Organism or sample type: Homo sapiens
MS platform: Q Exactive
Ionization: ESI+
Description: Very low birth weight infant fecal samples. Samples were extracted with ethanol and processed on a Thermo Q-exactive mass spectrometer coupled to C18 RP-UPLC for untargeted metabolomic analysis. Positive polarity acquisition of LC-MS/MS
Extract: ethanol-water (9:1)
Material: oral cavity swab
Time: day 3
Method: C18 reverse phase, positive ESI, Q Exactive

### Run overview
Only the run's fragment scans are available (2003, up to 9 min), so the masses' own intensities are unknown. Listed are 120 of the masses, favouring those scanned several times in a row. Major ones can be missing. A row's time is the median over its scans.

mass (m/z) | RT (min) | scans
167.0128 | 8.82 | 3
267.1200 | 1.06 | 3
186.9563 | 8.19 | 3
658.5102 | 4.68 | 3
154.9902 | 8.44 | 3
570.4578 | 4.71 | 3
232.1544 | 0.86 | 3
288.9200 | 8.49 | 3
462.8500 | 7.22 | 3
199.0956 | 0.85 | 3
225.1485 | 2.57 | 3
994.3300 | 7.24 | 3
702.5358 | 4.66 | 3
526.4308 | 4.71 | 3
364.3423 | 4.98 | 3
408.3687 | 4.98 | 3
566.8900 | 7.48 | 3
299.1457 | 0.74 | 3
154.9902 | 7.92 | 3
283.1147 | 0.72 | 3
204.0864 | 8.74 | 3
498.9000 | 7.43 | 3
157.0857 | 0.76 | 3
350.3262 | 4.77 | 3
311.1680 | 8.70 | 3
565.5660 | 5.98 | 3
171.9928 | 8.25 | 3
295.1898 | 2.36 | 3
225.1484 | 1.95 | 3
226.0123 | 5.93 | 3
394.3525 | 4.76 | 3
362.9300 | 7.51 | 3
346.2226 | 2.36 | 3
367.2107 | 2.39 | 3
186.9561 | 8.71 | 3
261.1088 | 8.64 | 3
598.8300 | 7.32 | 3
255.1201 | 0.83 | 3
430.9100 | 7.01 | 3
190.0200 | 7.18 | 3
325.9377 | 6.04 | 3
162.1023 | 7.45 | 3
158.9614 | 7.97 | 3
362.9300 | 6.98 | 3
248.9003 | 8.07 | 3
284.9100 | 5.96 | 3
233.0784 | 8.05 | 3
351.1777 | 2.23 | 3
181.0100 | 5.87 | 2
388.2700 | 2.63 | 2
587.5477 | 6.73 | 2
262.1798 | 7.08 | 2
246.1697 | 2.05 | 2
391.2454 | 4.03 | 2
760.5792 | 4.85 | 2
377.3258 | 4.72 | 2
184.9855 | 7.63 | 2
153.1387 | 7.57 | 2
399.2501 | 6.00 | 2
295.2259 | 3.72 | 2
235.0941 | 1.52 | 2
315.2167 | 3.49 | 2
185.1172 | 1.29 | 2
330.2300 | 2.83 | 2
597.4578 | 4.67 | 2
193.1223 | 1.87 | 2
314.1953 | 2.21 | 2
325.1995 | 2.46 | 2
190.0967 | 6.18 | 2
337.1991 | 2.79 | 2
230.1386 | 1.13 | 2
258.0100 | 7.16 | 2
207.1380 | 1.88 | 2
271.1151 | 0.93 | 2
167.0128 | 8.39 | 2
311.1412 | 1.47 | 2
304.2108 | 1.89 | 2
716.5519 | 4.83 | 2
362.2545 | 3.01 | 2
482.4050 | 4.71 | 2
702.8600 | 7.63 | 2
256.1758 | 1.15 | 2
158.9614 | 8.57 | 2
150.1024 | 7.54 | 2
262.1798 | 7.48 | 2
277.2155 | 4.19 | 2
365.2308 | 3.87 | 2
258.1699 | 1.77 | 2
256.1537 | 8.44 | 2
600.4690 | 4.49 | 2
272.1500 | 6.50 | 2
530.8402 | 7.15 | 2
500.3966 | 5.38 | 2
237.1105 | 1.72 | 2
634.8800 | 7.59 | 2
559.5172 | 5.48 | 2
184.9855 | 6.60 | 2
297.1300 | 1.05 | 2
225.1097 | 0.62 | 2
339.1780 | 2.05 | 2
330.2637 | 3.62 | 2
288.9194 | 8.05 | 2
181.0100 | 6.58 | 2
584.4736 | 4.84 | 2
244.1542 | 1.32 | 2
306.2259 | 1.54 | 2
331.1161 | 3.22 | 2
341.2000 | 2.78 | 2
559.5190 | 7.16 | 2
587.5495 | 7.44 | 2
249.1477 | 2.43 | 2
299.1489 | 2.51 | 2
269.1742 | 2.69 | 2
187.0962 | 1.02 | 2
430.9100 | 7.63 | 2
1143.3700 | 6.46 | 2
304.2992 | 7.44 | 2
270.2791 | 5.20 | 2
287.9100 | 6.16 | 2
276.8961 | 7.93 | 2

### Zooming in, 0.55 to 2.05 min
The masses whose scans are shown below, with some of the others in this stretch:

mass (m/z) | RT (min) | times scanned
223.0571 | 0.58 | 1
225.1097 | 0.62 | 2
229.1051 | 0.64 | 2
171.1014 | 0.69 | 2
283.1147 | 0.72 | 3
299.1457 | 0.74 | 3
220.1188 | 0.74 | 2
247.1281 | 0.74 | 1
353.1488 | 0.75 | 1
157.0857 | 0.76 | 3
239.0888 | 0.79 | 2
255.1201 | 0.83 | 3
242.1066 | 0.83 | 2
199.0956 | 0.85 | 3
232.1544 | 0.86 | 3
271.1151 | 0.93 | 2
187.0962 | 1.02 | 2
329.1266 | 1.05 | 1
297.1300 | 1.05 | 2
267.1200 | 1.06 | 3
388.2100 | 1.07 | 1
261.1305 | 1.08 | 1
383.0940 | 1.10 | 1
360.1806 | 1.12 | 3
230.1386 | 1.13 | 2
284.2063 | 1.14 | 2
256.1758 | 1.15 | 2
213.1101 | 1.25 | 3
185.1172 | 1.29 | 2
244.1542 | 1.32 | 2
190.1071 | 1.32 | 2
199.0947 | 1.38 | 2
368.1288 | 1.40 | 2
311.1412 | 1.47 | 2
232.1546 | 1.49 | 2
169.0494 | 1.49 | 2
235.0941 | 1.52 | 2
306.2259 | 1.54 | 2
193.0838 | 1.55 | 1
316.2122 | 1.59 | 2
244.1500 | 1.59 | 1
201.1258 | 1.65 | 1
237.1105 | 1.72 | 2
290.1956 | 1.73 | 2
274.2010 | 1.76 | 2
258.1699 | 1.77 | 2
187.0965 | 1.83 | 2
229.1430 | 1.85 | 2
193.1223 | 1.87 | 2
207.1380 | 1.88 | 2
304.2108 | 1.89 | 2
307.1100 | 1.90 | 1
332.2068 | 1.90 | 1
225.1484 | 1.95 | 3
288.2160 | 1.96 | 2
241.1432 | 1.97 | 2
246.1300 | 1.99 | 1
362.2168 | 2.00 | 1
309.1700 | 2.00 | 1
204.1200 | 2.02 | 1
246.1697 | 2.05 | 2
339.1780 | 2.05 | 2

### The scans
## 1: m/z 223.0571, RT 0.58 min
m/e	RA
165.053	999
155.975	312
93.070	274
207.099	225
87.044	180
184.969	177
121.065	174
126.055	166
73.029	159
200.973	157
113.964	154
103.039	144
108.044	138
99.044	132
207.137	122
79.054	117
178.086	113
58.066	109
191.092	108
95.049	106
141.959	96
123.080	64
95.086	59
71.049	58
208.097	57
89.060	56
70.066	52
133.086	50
Composition C9H12NaO5+; not identified further. This ion alone may not settle the call.

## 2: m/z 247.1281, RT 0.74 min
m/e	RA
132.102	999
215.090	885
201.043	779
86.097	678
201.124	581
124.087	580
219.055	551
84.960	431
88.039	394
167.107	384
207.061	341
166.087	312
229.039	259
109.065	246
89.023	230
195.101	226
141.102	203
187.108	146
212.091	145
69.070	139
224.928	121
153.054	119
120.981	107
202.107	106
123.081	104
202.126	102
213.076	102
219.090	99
Ion formula probably C10H19N2O5+. This scan alone may not settle the call.

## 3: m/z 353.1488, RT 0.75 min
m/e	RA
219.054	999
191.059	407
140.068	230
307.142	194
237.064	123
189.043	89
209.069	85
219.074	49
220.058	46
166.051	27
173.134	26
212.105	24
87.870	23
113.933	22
Ranked ion formulas (unconfirmed): C12H25N4O6S+, score 0.10. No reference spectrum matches.

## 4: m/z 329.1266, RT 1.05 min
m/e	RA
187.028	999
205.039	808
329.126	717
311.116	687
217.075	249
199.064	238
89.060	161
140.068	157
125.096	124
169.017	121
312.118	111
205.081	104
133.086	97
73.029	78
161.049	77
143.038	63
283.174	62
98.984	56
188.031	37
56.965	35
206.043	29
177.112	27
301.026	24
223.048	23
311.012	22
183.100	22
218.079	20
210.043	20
Precursor loses H2O to 311.116. By mass alone: 133.086 C6H13O3+, 89.060 C4H9O2+, 73.029 C3H5O2+. Commonly read as 89.060 (polyethylene glycol unit), though other structures fit. No formula scored well. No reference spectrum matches.

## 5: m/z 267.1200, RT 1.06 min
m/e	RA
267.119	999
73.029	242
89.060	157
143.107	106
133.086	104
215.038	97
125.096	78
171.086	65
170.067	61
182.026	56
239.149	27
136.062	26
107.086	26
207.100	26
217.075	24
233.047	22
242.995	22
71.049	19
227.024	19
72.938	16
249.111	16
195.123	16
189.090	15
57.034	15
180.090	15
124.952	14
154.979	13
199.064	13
Ion formula probably C12H20NaO5+.
Peak formulas, by exact mass: m/z 57.034 C3H5O+; m/z 71.049 C4H7O+; m/z 73.029 C3H5O2+; m/z 89.060 C4H9O2+; m/z 107.086 C8H11+; m/z 125.096 C8H13O+; m/z 133.086 C6H13O3+; m/z 143.107 C8H15O2+; m/z 189.090 C12H13O2+; m/z 195.123 C8H19O5+ (C4HNa lost); m/z 207.100 C10H16NaO3+ (C2H4O2 lost); m/z 249.111 C12H18NaO4+ (H2O lost); m/z 267.119 precursor

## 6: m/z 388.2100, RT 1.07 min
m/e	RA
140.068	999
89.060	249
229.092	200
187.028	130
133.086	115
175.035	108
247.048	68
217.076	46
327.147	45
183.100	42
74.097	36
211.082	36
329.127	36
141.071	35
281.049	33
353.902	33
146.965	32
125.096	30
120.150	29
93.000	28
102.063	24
Ion formula probably C22H30NO5+. This scan alone may not settle the call. Some main peaks are unassigned, so the spectrum may be mixed.

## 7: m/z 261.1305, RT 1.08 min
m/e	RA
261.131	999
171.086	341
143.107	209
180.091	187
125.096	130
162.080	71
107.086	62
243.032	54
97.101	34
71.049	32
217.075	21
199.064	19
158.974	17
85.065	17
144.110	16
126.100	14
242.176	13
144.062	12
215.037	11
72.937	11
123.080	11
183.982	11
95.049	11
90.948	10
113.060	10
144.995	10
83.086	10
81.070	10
Composition C10H22NaO6+; not identified further. This ion alone may not settle the call.

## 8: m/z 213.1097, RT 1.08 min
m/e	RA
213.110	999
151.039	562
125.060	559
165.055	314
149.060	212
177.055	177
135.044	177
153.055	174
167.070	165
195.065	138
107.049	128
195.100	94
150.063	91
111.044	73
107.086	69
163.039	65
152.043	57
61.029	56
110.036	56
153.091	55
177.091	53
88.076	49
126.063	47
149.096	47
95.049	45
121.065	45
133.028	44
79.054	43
Ion formula probably C9H18NaO4+. This spectrum alone may not be enough to confirm it. Some main peaks are unassigned, so the spectrum may be mixed.

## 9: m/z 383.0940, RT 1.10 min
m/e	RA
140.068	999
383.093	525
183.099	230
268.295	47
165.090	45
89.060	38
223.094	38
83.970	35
Ion formula probably C15H20NaO10+. This scan alone may not settle the call. Some main peaks are unassigned, so the spectrum may be mixed.

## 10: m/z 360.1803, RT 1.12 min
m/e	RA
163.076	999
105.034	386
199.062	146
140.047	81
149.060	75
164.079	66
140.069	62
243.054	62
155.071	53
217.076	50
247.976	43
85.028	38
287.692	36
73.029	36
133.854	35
Ion formula probably C20H26NO5+.
Peak formulas, by exact mass: m/z 105.034 C7H5O+; m/z 149.060 C9H9O2+; m/z 155.071 C8H11O3+; m/z 163.076 C10H11O2+; m/z 199.062 C12H9NO2+•
Structure candidates for C20H22O5 [M+NH4]+, most likely first: Di(propylene glycol) dibenzoate, CC(COCC(C)OC(=O)c1ccccc1)OC(=O)c1ccccc1: 0.30; 2-(2-benzoyloxypropoxy)propyl benzoate, CC(COC(=O)c1ccccc1)OCC(C)OC(=O)c1ccccc1: 0.10; 3-(3-benzoyloxypropoxy)propyl benzoate, O=C(OCCCOCCCOC(=O)c1ccccc1)c1ccccc1: 0.09; 2-(1-benzoyloxypropan-2-yloxy)propyl benzoate, CC(COC(=O)c1ccccc1)OC(C)COC(=O)c1ccccc1: 0.04; other: 0.47

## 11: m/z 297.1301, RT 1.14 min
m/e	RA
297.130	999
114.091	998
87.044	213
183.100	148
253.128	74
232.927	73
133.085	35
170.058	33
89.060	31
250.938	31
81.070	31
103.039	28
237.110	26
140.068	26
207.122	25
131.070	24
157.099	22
Ion formula probably C13H22NaO6+. This ion alone may not settle the call.

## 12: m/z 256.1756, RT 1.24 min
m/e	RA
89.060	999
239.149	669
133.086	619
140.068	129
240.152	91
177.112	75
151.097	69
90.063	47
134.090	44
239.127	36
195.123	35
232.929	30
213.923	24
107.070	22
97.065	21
Likely pentaethylene glycol, OCCOCCOCCOCCOCCO (C10H22O6, [M+NH4]+). Class: Organooxygen compounds.
Peak formulas, by exact mass: m/z 89.060 C4H9O2+; m/z 133.086 C6H13O3+; m/z 151.097 C6H15O4+; m/z 177.112 C8H17O4+; m/z 239.149 C10H23O6+ (NH3 lost)
Structure candidates for C10H22O6 [M+NH4]+, most likely first: pentaethylene glycol, OCCOCCOCCOCCOCCO: 0.90; other: 0.10

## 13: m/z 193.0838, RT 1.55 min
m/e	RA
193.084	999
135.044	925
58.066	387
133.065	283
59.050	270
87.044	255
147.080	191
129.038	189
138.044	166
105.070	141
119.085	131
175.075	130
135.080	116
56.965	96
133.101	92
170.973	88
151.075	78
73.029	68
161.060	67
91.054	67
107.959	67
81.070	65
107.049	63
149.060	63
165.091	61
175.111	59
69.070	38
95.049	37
Ion formula probably C9H14NaO3+. This spectrum alone may not be enough to confirm it.

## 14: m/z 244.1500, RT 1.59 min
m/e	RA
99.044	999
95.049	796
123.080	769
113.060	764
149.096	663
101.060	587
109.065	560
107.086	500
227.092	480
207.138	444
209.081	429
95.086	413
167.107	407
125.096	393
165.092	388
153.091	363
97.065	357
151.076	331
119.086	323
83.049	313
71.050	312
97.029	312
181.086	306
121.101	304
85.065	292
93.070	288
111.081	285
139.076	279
By mass alone: 111.081 C7H11O+, 95.086 C7H11+, 93.070 C7H9+, 71.050 C4H7O+. No formula scored well. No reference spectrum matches.

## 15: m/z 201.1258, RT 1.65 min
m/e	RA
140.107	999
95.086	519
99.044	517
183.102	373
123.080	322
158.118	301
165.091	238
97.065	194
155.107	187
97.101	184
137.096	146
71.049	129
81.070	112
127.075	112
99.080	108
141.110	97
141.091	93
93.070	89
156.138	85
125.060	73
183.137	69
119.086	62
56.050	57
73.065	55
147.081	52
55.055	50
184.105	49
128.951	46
By mass alone: 119.086 C9H11+, 97.101 C7H13+, 95.086 C7H11+, 93.070 C7H9+, 81.070 C6H9+, 73.065 C4H9O+, 71.049 C4H7O+, 56.050 C3H6N+, 55.055 C4H7+. No formula scored well. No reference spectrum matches.

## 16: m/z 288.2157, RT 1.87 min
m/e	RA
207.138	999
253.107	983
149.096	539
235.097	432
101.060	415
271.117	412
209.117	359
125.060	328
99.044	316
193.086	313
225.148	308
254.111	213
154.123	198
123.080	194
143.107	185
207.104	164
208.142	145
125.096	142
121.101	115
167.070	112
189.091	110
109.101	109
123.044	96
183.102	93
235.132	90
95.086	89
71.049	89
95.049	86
Likely formula C15H26O4 ([M+NH4]+, ion C15H30NO4+).
Peak formulas, by exact mass: m/z 71.049 C4H7O+; m/z 95.049 C6H7O+; m/z 95.086 C7H11+; m/z 99.044 C5H7O2+; m/z 101.060 C5H9O2+; m/z 109.101 C8H13+; m/z 121.101 C9H13+; m/z 123.044 C7H7O2+; m/z 123.080 C8H11O+; m/z 125.060 C7H9O2+; m/z 125.096 C8H13O+; m/z 143.107 C8H15O2+; m/z 149.096 C10H13O+; m/z 154.123 C9H16NO+; m/z 207.138 C13H19O2+; m/z 225.148 C13H21O3+

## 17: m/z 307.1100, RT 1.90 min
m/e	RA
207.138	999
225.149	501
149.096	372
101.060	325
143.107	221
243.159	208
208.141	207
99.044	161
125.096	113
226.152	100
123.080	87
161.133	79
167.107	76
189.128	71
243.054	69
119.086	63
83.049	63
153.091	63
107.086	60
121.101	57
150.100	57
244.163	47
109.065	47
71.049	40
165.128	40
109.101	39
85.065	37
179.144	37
By mass alone: 161.133 C12H17+, 121.101 C9H13+, 119.086 C9H11+, 107.086 C8H11+. No formula scored well. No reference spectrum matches.

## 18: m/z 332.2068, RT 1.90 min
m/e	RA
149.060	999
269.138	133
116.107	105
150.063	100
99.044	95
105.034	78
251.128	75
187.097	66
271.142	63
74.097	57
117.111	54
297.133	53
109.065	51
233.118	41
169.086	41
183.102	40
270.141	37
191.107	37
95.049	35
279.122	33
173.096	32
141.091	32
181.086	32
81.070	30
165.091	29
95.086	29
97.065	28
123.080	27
Tentatively the lipid CAR 9:1;O2 (C16H29NO6, [M+H]+). This scan alone may not settle the call.
Peak formulas, by exact mass: m/z 74.097 C4H12N+; m/z 99.044 C5H7O2+; m/z 105.034 C7H5O+; m/z 109.065 C7H9O+; m/z 116.107 C6H14NO+; m/z 149.060 C9H9O2+; m/z 169.086 C9H13O3+; m/z 183.102 C10H15O3+; m/z 187.097 C9H15O4+; m/z 233.118 C14H17O3+; m/z 251.128 C14H19O4+; m/z 269.138 C14H21O5+

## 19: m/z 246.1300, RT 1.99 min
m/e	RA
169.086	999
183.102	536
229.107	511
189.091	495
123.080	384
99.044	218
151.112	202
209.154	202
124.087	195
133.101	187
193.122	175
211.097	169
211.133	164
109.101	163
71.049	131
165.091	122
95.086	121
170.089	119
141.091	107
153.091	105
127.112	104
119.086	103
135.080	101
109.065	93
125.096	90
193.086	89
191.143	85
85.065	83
By mass alone: 133.101 C10H13+, 119.086 C9H11+, 109.101 C8H13+, 95.086 C7H11+. No formula scored well. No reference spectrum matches.

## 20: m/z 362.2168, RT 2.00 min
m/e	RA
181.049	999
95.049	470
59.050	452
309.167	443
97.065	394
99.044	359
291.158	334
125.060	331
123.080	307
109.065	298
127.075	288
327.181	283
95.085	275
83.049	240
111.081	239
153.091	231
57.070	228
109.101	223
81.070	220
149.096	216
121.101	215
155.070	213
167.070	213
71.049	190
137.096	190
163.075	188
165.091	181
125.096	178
Tentatively Monic acid A, CC(=CC(=O)O)CC1OCC(CC2OC2C(C)C(C)O)C(O)C1O or a related isomer (C17H28O7, [M+NH4]+).
Peak formulas, by exact mass: m/z 57.070 C4H9+; m/z 59.050 C3H7O+; m/z 71.049 C4H7O+; m/z 81.070 C6H9+; m/z 83.049 C5H7O+; m/z 95.049 C6H7O+; m/z 95.085 C7H11+; m/z 97.065 C6H9O+; m/z 99.044 C5H7O2+; m/z 109.065 C7H9O+; m/z 109.101 C8H13+; m/z 111.081 C7H11O+; m/z 121.101 C9H13+; m/z 123.080 C8H11O+; m/z 125.060 C7H9O2+; m/z 125.096 C8H13O+; m/z 127.075 C7H11O2+; m/z 137.096 C9H13O+; m/z 149.096 C10H13O+; m/z 153.091 C9H13O2+; m/z 155.070 C8H11O3+; m/z 163.075 C10H11O2+; m/z 165.091 C10H13O2+; m/z 167.070 C9H11O3+; m/z 181.049 C9H9O4+; m/z 291.158 C17H23O4+; m/z 327.181 C17H27O6+ (H2O + NH3 lost)
Structure candidates for C17H28O7 [M+NH4]+, most likely first: Monic acid A, CC(=CC(=O)O)CC1OCC(CC2OC2C(C)C(C)O)C(O)C1O: 0.34; CC1(C)OC2OC(CCC(=O)CCCO)C3OC(C)(C)OC3C2O1: 0.04; other: 0.62

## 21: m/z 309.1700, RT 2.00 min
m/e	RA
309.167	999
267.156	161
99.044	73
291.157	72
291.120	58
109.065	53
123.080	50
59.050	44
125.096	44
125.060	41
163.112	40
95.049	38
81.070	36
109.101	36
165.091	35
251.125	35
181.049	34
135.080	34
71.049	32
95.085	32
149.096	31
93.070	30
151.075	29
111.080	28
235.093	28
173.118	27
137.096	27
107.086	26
Elutes with scan 20, and together they fit one molecule, C17H28O7, as [M+NH4]+ there and [M+H-2H2O]+ here. From this scan alone: Precursor loses C6H10O4 to 163.112. By mass alone: 173.118 C9H17O3+, 109.101 C8H13+, 107.086 C8H11+, 95.085 C7H11+, 93.070 C7H9+, 81.070 C6H9+, 71.049 C4H7O+, 59.050 C3H7O+. No formula scored well. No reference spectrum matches.

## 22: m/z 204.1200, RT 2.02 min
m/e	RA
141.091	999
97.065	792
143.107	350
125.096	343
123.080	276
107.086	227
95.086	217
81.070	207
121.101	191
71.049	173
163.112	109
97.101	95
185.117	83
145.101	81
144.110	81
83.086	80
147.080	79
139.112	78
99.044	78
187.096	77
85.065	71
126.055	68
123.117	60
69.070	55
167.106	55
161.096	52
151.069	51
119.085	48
No formula scored well. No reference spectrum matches.

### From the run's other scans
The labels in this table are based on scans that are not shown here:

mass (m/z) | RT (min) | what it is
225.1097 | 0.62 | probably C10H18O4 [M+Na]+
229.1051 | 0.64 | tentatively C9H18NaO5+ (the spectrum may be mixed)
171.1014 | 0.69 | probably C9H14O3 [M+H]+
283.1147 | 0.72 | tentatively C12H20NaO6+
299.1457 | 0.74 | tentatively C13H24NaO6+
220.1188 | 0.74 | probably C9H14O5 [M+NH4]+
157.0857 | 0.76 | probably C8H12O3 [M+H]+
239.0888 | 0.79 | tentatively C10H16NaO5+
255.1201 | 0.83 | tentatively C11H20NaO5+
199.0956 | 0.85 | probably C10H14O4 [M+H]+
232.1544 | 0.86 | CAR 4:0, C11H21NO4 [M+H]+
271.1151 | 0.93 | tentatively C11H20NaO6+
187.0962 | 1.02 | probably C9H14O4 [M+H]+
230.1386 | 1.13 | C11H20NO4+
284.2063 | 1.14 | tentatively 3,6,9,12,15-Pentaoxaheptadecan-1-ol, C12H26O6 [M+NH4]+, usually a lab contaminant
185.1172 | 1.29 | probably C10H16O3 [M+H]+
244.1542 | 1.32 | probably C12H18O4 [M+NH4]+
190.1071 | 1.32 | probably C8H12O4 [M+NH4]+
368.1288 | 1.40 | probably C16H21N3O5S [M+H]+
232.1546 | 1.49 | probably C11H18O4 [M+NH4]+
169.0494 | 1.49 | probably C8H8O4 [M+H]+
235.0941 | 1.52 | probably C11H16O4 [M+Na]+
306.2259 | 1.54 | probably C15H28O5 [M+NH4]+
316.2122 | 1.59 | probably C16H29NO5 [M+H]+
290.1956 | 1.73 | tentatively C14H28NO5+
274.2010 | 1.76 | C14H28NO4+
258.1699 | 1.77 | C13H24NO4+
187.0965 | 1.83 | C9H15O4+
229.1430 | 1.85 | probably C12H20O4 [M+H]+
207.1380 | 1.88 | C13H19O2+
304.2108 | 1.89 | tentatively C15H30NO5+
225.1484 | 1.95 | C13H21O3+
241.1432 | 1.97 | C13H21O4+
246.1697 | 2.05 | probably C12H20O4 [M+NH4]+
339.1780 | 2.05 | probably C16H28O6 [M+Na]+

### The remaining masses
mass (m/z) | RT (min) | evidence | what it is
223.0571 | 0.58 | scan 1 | probably C9H12NaO5+
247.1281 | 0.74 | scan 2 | tentatively C10H19N2O5+
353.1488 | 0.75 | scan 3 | unknown
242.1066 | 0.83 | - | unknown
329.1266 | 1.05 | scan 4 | unknown
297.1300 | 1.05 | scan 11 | tentatively C13H22NaO6+
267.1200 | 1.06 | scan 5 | tentatively C12H20NaO5+
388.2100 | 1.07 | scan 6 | tentatively C22H30NO5+ (the spectrum may be mixed)
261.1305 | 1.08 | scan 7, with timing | probably [M+Na]+ of the molecule that gives 256.1758 (likely pentaethylene glycol), usually a lab contaminant
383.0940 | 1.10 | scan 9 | tentatively C15H20NaO10+ (the spectrum may be mixed)
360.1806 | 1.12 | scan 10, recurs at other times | tentatively C20H26NO5+ (perhaps background, or a peak's tail)
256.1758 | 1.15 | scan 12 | likely pentaethylene glycol, C10H22O6 [M+NH4]+, usually a lab contaminant
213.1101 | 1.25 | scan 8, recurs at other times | tentatively C9H18NaO4+ (the spectrum may be mixed) (perhaps background, or a peak's tail)
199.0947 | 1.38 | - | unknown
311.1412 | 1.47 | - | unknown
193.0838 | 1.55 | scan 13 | tentatively C9H14NaO3+
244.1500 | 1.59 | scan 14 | unknown
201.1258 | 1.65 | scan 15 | unknown
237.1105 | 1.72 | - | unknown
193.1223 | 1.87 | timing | probably [M+H-2H2O]+ of the molecule that gives 229.1430 (C12H20O4)
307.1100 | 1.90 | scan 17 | unknown
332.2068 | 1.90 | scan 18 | tentatively CAR 9:1;O2, C16H29NO6 [M+H]+
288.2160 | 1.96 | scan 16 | probably C15H26O4 [M+NH4]+
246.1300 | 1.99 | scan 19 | unknown
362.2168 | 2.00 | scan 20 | tentatively Monic acid A or an isomer, C17H28O7 [M+NH4]+
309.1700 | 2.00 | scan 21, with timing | probably [M+H-2H2O]+ of the molecule that gives 362.2168 (tentatively Monic acid A or an isomer)
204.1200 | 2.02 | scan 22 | unknown

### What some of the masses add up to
- At 1.15 min, 2 masses probably come from one molecule, likely pentaethylene glycol (C10H22O6), usually a lab contaminant: 256.1758 [M+NH4]+ and 261.1305 [M+Na]+.
- At 1.85 min, 2 masses probably come from one molecule, C12H20O4: 229.1430 [M+H]+ and 193.1223 [M+H-2H2O]+.
- At 2.00 min, 2 masses probably come from one molecule, tentatively Monic acid A or an isomer (C17H28O7): 362.2168 [M+NH4]+ and 309.1700 [M+H-2H2O]+.